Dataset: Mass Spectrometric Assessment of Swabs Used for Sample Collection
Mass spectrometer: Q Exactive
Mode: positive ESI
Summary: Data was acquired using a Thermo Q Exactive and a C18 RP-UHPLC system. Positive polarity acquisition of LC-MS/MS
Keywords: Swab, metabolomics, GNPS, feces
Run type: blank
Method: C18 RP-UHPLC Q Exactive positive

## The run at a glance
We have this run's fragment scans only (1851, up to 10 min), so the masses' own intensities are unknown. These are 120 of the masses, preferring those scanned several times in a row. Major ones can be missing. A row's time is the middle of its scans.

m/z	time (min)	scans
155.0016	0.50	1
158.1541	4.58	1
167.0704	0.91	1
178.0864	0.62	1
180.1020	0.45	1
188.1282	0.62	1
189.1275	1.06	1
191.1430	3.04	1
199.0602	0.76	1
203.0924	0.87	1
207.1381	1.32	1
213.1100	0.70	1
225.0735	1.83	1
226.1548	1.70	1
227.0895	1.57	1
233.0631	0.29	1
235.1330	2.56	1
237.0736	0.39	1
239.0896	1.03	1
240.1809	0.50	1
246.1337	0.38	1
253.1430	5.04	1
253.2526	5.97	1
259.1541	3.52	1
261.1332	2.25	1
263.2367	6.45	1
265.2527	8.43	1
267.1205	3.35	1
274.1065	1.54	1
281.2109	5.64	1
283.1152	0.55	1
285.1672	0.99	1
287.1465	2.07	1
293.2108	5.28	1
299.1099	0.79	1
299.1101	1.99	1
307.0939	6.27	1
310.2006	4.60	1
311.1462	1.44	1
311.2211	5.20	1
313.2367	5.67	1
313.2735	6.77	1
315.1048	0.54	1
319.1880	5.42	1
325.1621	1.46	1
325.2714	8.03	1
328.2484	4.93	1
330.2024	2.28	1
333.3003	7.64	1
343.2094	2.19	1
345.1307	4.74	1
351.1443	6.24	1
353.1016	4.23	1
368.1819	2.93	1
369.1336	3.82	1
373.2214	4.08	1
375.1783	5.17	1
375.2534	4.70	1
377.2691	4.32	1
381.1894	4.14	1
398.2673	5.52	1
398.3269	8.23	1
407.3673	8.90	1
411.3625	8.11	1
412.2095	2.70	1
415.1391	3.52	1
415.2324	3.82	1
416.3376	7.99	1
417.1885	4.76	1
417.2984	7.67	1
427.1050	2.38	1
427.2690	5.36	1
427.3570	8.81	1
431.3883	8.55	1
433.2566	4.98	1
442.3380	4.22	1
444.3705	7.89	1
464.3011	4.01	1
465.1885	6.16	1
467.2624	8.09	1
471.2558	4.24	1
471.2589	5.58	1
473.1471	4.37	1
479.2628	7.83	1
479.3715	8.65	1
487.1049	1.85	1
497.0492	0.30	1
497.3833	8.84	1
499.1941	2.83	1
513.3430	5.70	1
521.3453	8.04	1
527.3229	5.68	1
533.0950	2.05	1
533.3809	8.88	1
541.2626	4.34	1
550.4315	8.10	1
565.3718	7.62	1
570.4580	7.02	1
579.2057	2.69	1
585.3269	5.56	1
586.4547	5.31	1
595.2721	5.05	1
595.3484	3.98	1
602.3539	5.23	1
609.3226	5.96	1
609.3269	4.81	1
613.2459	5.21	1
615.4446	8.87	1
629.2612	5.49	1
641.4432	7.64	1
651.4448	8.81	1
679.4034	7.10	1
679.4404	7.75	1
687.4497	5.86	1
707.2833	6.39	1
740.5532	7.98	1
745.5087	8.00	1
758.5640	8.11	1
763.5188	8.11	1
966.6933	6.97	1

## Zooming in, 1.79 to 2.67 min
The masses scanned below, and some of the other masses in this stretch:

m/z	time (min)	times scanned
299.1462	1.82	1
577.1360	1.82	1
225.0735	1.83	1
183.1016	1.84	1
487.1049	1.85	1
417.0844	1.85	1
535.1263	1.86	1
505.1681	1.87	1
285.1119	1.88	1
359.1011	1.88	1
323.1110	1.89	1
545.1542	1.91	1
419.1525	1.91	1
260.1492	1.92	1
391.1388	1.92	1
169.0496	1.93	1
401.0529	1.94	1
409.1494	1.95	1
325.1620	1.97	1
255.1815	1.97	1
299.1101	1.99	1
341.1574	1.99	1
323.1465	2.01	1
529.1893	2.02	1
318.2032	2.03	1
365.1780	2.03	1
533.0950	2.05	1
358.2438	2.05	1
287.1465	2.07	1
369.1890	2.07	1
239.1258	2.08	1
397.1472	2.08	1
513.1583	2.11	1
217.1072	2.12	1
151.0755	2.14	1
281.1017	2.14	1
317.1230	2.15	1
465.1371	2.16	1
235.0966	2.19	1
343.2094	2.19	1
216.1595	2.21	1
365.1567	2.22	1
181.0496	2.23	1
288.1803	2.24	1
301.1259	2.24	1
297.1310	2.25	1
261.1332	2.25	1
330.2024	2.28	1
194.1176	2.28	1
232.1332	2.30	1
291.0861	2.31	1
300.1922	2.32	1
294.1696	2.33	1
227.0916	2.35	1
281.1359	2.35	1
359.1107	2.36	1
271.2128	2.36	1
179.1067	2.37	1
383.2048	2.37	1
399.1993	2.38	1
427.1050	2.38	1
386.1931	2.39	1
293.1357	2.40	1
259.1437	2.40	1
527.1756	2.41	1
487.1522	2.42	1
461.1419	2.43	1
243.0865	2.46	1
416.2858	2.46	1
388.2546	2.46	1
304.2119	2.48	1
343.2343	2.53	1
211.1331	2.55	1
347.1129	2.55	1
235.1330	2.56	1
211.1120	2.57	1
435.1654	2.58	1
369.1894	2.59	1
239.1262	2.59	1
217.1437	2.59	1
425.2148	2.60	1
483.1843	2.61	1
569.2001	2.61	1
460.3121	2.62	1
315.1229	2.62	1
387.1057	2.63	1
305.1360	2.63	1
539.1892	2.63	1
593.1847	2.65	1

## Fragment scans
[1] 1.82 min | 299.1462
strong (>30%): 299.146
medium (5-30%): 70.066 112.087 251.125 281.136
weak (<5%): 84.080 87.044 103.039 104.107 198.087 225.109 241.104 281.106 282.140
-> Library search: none. Formula candidates: C11H19N6O4+, score 0.87. Top candidate: [M+H]+ of C11H18N6O4. Under C11H19N6O4+: assigned product ions: 281.136 C11H17N6O3+, 251.125 C10H15N6O2+, 241.104 C8H13N6O3+, 198.087 C8H12N3O3+, 112.087 C5H10N3+, 104.107 C5H14NO+, 103.039 C4H7O3+, 87.044 C4H7O2+, 84.080 C5H10N+, 70.066 C4H8N+. Losses from the precursor: H2O to 281.136.

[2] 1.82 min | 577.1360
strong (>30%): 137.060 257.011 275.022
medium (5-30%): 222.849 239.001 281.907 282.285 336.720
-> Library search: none. Formula candidates: C27H29O12S+, score 0.09. Low-mass fragments fit 137.060 C8H9O2+.

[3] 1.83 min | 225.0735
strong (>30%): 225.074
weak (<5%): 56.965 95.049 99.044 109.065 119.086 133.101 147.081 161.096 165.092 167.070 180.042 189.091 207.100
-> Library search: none. No confident formula. Low-mass fragments fit 109.065 C7H9O+, 99.044 C5H7O2+, 95.049 C6H7O+.

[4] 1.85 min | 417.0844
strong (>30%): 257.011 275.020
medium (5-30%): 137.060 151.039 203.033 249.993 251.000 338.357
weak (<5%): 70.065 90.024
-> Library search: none. Formula candidates: C20H18ClN2O6+, score 0.13. Low-mass fragments fit 137.060 C8H9O2+.

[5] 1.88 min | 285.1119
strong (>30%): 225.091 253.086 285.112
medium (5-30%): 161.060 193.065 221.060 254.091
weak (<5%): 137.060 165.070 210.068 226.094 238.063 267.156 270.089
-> [M+H-H2O]+ of C17H18O5; best candidate, uncertain: guaiacyl chalcone, COc1cc(C=CC(O)c2ccc(O)c(OC)c2)ccc1O.
Assigned peaks: m/z 161.060 C10H9O2+; m/z 165.070 C13H9+; m/z 193.065 C14H9O+; m/z 221.060 C15H9O2+; m/z 225.091 C15H13O2+; m/z 253.086 C16H13O3+; m/z 285.112 C17H17O4+ precursor
Candidates, with the chance of each: guaiacyl chalcone, COc1cc(C=CC(O)c2ccc(O)c(OC)c2)ccc1O as [M+H-H2O]+ 0.53; COc1cc(C=C=Cc2ccc(O)c(OC)c2)ccc1O as [M+H]+ 0.04; none of these 0.43

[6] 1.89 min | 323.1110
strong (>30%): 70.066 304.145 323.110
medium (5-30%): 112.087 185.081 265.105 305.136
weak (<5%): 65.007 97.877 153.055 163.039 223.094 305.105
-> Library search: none. No confident formula. Low-mass fragments fit 153.055 C8H9O3+, 112.087 C5H10N3+, 70.066 C4H8N+.

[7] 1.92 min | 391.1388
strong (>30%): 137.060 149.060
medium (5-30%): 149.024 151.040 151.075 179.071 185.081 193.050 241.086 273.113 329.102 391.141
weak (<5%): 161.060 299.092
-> Ion formula probably C20H23O8+.
Assigned peaks: m/z 137.060 C8H9O2+; m/z 149.024 C8H5O3+; m/z 149.060 C9H9O2+; m/z 151.075 C9H11O2+; m/z 161.060 C10H9O2+; m/z 179.071 C10H11O3+; m/z 185.081 C9H13O4+; m/z 193.050 C10H9O4+; m/z 241.086 C15H13O3+; m/z 273.113 C16H17O4+; m/z 299.092 C17H15O5+; m/z 329.102 C18H17O6+; m/z 391.141 C20H23O8+ precursor

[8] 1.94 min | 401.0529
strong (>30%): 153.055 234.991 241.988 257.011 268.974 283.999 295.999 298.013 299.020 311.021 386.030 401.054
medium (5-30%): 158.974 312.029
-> Likely metal adduct ion.

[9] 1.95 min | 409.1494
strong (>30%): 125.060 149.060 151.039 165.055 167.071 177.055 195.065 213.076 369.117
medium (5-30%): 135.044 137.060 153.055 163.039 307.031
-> Likely formula C20H24O9 ([M+H]+, ion C20H25O9+).
Assigned peaks: m/z 125.060 C7H9O2+; m/z 135.044 C8H7O2+; m/z 137.060 C8H9O2+; m/z 149.060 C9H9O2+; m/z 151.039 C8H7O3+; m/z 153.055 C8H9O3+; m/z 163.039 C9H7O3+; m/z 165.055 C9H9O3+; m/z 167.071 C9H11O3+; m/z 177.055 C10H9O3+; m/z 195.065 C10H11O4+; m/z 213.076 C10H13O5+; m/z 369.117 C17H21O9+
Candidates for C20H24O9 [M+H]+, with the chance of each: COc1cc(C(=O)C(CO)Oc2ccc(C(O)C(O)CO)cc2OC)ccc1O (in silico) 0.08; COc1cc(C(O)C(CO)Oc2c(OC)cc(C(=O)CO)cc2OC)ccc1O 0.03; none of these 0.89

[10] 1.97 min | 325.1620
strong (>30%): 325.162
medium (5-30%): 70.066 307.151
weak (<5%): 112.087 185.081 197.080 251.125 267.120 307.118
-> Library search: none. Formula candidates: C13H21N6O4+, score 0.85. Top candidate: [M+H]+ of C13H20N6O4. Under C13H21N6O4+: fragments: 307.151 C13H19N6O3+, 267.120 C10H15N6O3+, 251.125 C10H15N6O2+, 185.081 C9H13O4+, 112.087 C5H10N3+, 70.066 C4H8N+. Losses from the precursor: H2O to 307.151.

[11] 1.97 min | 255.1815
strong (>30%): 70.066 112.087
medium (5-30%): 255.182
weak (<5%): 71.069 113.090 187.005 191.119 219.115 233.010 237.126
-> Ion formula probably C12H23N4O2+.
Assigned peaks: m/z 70.066 C4H8N+; m/z 112.087 C5H10N3+; m/z 255.182 C12H23N4O2+ precursor

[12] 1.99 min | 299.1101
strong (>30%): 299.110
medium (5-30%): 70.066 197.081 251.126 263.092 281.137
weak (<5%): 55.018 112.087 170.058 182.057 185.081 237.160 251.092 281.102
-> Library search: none. No confident formula. Low-mass fragments fit 112.087 C5H10N3+, 70.066 C4H8N+, 55.018 C3H3O+.

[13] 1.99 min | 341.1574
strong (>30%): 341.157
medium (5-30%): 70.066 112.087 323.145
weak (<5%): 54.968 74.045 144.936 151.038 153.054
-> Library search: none. Formula candidates: C13H21N6O5+, score 0.40. Low-mass fragments fit 112.087 C5H10N3+, 70.066 C4H8N+.

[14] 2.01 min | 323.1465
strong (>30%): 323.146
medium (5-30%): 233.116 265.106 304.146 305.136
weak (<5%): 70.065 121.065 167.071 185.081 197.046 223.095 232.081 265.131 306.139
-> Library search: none. No confident formula. Losses from the precursor: H2O to 305.136. Low-mass fragments fit 167.071 C9H11O3+, 121.065 C8H9O+, 70.065 C4H8N+.

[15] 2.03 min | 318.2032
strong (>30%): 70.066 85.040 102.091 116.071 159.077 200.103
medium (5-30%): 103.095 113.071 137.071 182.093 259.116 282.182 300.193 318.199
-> Ion formula probably C14H28N3O5+.
Assigned peaks: m/z 70.066 C4H8N+; m/z 85.040 C3H5N2O+; m/z 102.091 C5H12NO+; m/z 113.071 C5H9N2O+; m/z 116.071 C5H10NO2+; m/z 137.071 C7H9N2O+; m/z 159.077 C6H11N2O3+; m/z 182.093 C10H14O3+•; m/z 200.103 C8H14N3O3+; m/z 282.182 C14H24N3O3+; m/z 300.193 C14H26N3O4+; m/z 318.199 C14H28N3O5+ precursor

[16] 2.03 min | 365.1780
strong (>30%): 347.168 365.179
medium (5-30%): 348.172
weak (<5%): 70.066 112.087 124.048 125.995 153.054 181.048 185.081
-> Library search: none. No confident formula. Losses from the precursor: H2O to 347.168.

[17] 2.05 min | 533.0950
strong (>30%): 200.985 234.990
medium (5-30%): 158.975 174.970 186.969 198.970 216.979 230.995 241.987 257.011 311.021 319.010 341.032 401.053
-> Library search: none. No confident formula. Losses from the precursor: C5H8O4 to 401.053.

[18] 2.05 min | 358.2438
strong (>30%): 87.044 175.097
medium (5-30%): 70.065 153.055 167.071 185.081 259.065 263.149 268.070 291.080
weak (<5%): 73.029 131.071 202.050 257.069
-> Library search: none. No confident formula. Low-mass fragments fit 153.055 C8H9O3+, 87.044 C4H7O2+, 70.065 C4H8N+.

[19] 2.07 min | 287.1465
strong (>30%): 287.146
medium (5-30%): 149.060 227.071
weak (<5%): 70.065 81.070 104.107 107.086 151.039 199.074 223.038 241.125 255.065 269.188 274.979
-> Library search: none. No confident formula. Low-mass fragments fit 107.086 C8H11+, 104.107 C5H14NO+, 81.070 C6H9+, 70.065 C4H8N+.

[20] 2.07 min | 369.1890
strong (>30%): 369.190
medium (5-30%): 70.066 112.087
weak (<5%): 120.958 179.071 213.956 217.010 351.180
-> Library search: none. Formula candidates: C13H30N4O6P+, score 0.16. Losses from the precursor: H2O to 351.180. Low-mass fragments fit 112.087 C5H10N3+, 70.066 C4H8N+.

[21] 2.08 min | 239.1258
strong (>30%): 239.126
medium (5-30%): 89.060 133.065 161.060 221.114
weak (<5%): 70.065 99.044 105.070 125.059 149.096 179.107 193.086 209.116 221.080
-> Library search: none. No confident formula. Losses from the precursor: CH2O to 209.116. Low-mass fragments fit 105.070 C8H9+, 99.044 C5H7O2+, 89.060 C4H9O2+, 70.065 C4H8N+.

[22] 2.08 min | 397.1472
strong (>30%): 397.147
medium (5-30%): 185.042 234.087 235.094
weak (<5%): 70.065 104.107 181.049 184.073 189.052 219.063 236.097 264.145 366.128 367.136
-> Tentatively Dihydrosyringin, COc1cc(CCCO)cc(OC)c1OC1OC(CO)C(O)C(O)C1O or a related isomer (C17H26O9, [M+Na]+).
Assigned peaks: m/z 181.049 C9H9O4+; m/z 185.042 C6H10NaO5+; m/z 219.063 C10H12NaO4+; m/z 234.087 C11H15NaO4+•; m/z 235.094 C11H16NaO4+; m/z 367.136 C16H24NaO8+; m/z 397.147 C17H26NaO9+ precursor

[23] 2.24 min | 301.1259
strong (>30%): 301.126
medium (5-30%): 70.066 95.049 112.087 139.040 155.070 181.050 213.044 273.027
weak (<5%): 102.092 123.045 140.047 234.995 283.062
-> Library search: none. No confident formula. Low-mass fragments fit 123.045 C7H7O2+, 112.087 C5H10N3+, 102.092 C5H12NO+, 95.049 C6H7O+, 70.066 C4H8N+.

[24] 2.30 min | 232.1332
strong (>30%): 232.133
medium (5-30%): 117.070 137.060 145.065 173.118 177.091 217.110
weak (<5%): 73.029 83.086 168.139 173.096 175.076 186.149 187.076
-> Ion formula probably C14H18NO2+.
Assigned peaks: m/z 73.029 C3H5O2+; m/z 83.086 C6H11+; m/z 117.070 C9H9+; m/z 137.060 C8H9O2+; m/z 145.065 C10H9O+; m/z 173.096 C12H13O+; m/z 175.076 C11H11O2+; m/z 177.091 C11H13O2+; m/z 187.076 C12H11O2+; m/z 217.110 C13H15NO2+•; m/z 232.133 C14H18NO2+ precursor

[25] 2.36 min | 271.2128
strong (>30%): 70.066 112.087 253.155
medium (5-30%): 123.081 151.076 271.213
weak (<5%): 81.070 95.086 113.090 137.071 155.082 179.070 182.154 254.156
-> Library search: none. No confident formula. Low-mass fragments fit 112.087 C5H10N3+, 70.066 C4H8N+.

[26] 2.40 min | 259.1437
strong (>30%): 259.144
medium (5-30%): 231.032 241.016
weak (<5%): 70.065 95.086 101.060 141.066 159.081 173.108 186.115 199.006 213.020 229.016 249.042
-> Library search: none. No confident formula. Low-mass fragments fit 173.108 C11H13N2+, 141.066 C6H9N2O2+, 101.060 C5H9O2+, 95.086 C7H11+, 70.065 C4H8N+.

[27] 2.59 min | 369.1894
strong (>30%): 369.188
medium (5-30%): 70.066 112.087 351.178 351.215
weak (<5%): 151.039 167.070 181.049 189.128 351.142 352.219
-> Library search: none. No confident formula. Low-mass fragments fit 112.087 C5H10N3+, 70.066 C4H8N+.

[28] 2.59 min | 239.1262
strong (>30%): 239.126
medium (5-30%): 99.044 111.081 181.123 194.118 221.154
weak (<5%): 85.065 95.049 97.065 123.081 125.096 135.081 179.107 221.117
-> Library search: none. No confident formula. Losses from the precursor: H2O to 221.117. Low-mass fragments fit 135.081 C9H11O+, 123.081 C8H11O+, 111.081 C7H11O+, 99.044 C5H7O2+, 97.065 C6H9O+, 95.049 C6H7O+, 85.065 C5H9O+.

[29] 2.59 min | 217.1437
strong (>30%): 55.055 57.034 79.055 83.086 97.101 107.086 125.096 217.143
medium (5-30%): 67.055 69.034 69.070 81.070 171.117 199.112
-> Tentatively the lipid MG 8:0;O (C11H22O5, [M+H-H2O]+).
Assigned peaks: m/z 55.055 C4H7+; m/z 57.034 C3H5O+; m/z 67.055 C5H7+; m/z 69.034 C4H5O+; m/z 69.070 C5H9+; m/z 79.055 C6H7+; m/z 81.070 C6H9+; m/z 83.086 C6H11+; m/z 97.101 C7H13+; m/z 107.086 C8H11+; m/z 217.143 C11H21O4+ precursor

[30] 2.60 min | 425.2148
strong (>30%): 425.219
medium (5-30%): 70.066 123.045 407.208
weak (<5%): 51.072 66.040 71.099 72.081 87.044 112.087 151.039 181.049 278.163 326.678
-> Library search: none. No confident formula. Low-mass fragments fit 123.045 C7H7O2+, 112.087 C5H10N3+, 87.044 C4H7O2+, 72.081 C4H10N+, 70.066 C4H8N+.

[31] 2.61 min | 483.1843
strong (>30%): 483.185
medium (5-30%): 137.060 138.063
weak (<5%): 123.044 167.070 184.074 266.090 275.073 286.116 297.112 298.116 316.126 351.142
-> Tentatively CC(CCc1ccc(O)cc1)OC1OC(COC2OCC(O)(CO)C2O)C(O)C(O)C1O or a related isomer (C21H32O11, [M+Na]+). Another ion of the same compound would help confirm this.
Assigned peaks: m/z 123.044 C7H7O2+; m/z 137.060 C8H9O2+; m/z 167.070 C9H11O3+; m/z 275.073 C9H16NaO8+; m/z 297.112 C18H17O4+; m/z 351.142 C16H24NaO7+; m/z 483.185 C21H32NaO11+ precursor

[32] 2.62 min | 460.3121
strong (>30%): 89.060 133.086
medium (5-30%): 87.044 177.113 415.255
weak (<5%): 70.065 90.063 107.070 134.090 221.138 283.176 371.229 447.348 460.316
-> [M+NH4]+ of C20H42O10; best candidate, uncertain: PEG-10EO, CCOCCOCCOCCOCCOCCOCCOCCOCCOCCO.
Assigned peaks: m/z 87.044 C4H7O2+; m/z 89.060 C4H9O2+; m/z 133.086 C6H13O3+; m/z 177.113 C8H17O4+; m/z 415.255 C18H39O10+; m/z 460.316 C20H46NO10+ precursor
Candidates for C20H42O10 [M+NH4]+, with the chance of each: PEG-10EO, CCOCCOCCOCCOCCOCCOCCOCCOCCOCCO 0.55; none of these 0.45

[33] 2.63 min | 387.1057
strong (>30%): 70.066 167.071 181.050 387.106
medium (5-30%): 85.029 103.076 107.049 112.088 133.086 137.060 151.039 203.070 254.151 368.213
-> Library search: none. No confident formula. Low-mass fragments fit 167.071 C9H11O3+, 133.086 C6H13O3+, 107.049 C7H7O+, 103.076 C5H11O2+, 85.029 C4H5O2+, 70.066 C4H8N+.

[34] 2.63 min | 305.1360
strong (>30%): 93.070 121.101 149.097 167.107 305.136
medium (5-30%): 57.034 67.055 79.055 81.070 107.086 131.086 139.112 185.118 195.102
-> Ion formula probably C15H22NaO5+. Another ion of the same compound would help confirm this.
Assigned peaks: m/z 57.034 C3H5O+; m/z 67.055 C5H7+; m/z 79.055 C6H7+; m/z 81.070 C6H9+; m/z 93.070 C7H9+; m/z 107.086 C8H11+; m/z 131.086 C10H11+; m/z 139.112 C9H15O+; m/z 149.097 C10H13O+; m/z 167.107 C10H15O2+; m/z 185.118 C10H17O3+; m/z 195.102 C11H15O3+; m/z 305.136 C15H22NaO5+ precursor

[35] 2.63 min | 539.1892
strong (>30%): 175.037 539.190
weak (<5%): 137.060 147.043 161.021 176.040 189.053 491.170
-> Ion formula probably C27H32NaO10+.
Assigned peaks: m/z 175.037 C8H8NaO3+; m/z 539.190 C27H32NaO10+ precursor
Candidates for C27H32O10 [M+Na]+, with the chance of each: COc1cc(C(O)C(CO)Oc2ccc(C(O)C(CO)c3ccc(O)c(OC)c3)cc2OC)ccc1O 0.29; none of these 0.71

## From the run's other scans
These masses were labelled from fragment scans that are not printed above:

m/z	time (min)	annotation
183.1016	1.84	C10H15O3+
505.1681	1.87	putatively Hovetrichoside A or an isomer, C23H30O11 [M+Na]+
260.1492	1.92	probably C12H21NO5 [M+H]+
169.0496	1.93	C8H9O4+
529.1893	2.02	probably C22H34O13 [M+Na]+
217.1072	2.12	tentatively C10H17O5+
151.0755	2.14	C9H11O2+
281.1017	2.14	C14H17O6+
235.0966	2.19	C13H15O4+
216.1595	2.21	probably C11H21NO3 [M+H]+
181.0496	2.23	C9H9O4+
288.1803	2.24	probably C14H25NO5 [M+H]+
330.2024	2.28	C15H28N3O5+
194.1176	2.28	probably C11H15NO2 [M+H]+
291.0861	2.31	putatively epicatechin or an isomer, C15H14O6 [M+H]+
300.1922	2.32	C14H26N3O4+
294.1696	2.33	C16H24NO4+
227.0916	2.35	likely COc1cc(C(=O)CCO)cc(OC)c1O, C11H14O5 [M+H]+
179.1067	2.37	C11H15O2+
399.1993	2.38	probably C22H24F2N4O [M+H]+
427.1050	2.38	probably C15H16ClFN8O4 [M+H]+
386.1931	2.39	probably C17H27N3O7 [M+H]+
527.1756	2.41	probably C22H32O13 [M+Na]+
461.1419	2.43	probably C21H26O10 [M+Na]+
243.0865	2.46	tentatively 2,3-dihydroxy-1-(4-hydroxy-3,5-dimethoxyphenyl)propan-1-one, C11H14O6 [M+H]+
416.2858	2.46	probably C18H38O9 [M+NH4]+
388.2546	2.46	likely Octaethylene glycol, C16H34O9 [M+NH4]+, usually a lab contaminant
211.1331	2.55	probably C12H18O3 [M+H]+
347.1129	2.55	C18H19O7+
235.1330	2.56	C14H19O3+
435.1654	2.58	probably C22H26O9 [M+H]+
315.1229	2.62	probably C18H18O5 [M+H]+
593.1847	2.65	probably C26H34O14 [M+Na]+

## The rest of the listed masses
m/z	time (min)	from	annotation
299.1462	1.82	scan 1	not assigned
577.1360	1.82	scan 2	not assigned
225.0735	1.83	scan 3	not assigned
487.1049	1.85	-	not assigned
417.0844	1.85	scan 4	not assigned
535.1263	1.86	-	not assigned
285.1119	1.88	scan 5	tentatively guaiacyl chalcone, C17H18O5 [M+H-H2O]+
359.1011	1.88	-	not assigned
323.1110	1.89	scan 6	not assigned
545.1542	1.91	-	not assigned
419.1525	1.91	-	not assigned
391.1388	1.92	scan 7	tentatively C20H23O8+
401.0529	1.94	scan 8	probably a metal adduct ion
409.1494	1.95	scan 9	probably C20H24O9 [M+H]+
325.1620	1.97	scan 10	not assigned
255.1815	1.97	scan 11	tentatively C12H23N4O2+
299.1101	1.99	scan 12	not assigned
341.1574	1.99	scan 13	not assigned
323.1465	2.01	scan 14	not assigned
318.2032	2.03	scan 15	tentatively C14H28N3O5+
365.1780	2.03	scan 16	not assigned
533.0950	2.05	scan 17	not assigned
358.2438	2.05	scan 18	not assigned
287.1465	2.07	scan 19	not assigned
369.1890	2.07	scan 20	not assigned
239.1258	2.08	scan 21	not assigned
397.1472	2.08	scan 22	tentatively Dihydrosyringin or an isomer, C17H26O9 [M+Na]+
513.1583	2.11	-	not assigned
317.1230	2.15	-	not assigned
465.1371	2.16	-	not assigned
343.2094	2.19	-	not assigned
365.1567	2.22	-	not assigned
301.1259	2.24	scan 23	not assigned
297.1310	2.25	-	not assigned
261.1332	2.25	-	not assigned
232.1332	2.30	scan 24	tentatively C14H18NO2+
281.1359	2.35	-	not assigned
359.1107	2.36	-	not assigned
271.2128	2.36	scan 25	not assigned
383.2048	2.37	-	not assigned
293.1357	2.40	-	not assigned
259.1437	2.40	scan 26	not assigned
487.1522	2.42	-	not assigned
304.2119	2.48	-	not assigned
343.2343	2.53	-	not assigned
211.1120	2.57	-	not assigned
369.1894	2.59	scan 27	not assigned
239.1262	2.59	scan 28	not assigned
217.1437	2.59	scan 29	tentatively MG 8:0;O, C11H22O5 [M+H-H2O]+
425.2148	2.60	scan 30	not assigned
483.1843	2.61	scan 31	tentatively CC(CCc1ccc(O)cc1)OC1OC(COC2OCC(O)(CO)C2O)C(O)C(O)C1O or an isomer, C21H32O11 [M+Na]+
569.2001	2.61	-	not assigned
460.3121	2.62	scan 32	tentatively PEG-10EO, C20H42O10 [M+NH4]+, usually a lab contaminant
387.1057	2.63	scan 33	not assigned
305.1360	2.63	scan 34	tentatively C15H22NaO5+
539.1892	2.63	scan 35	tentatively C27H32NaO10+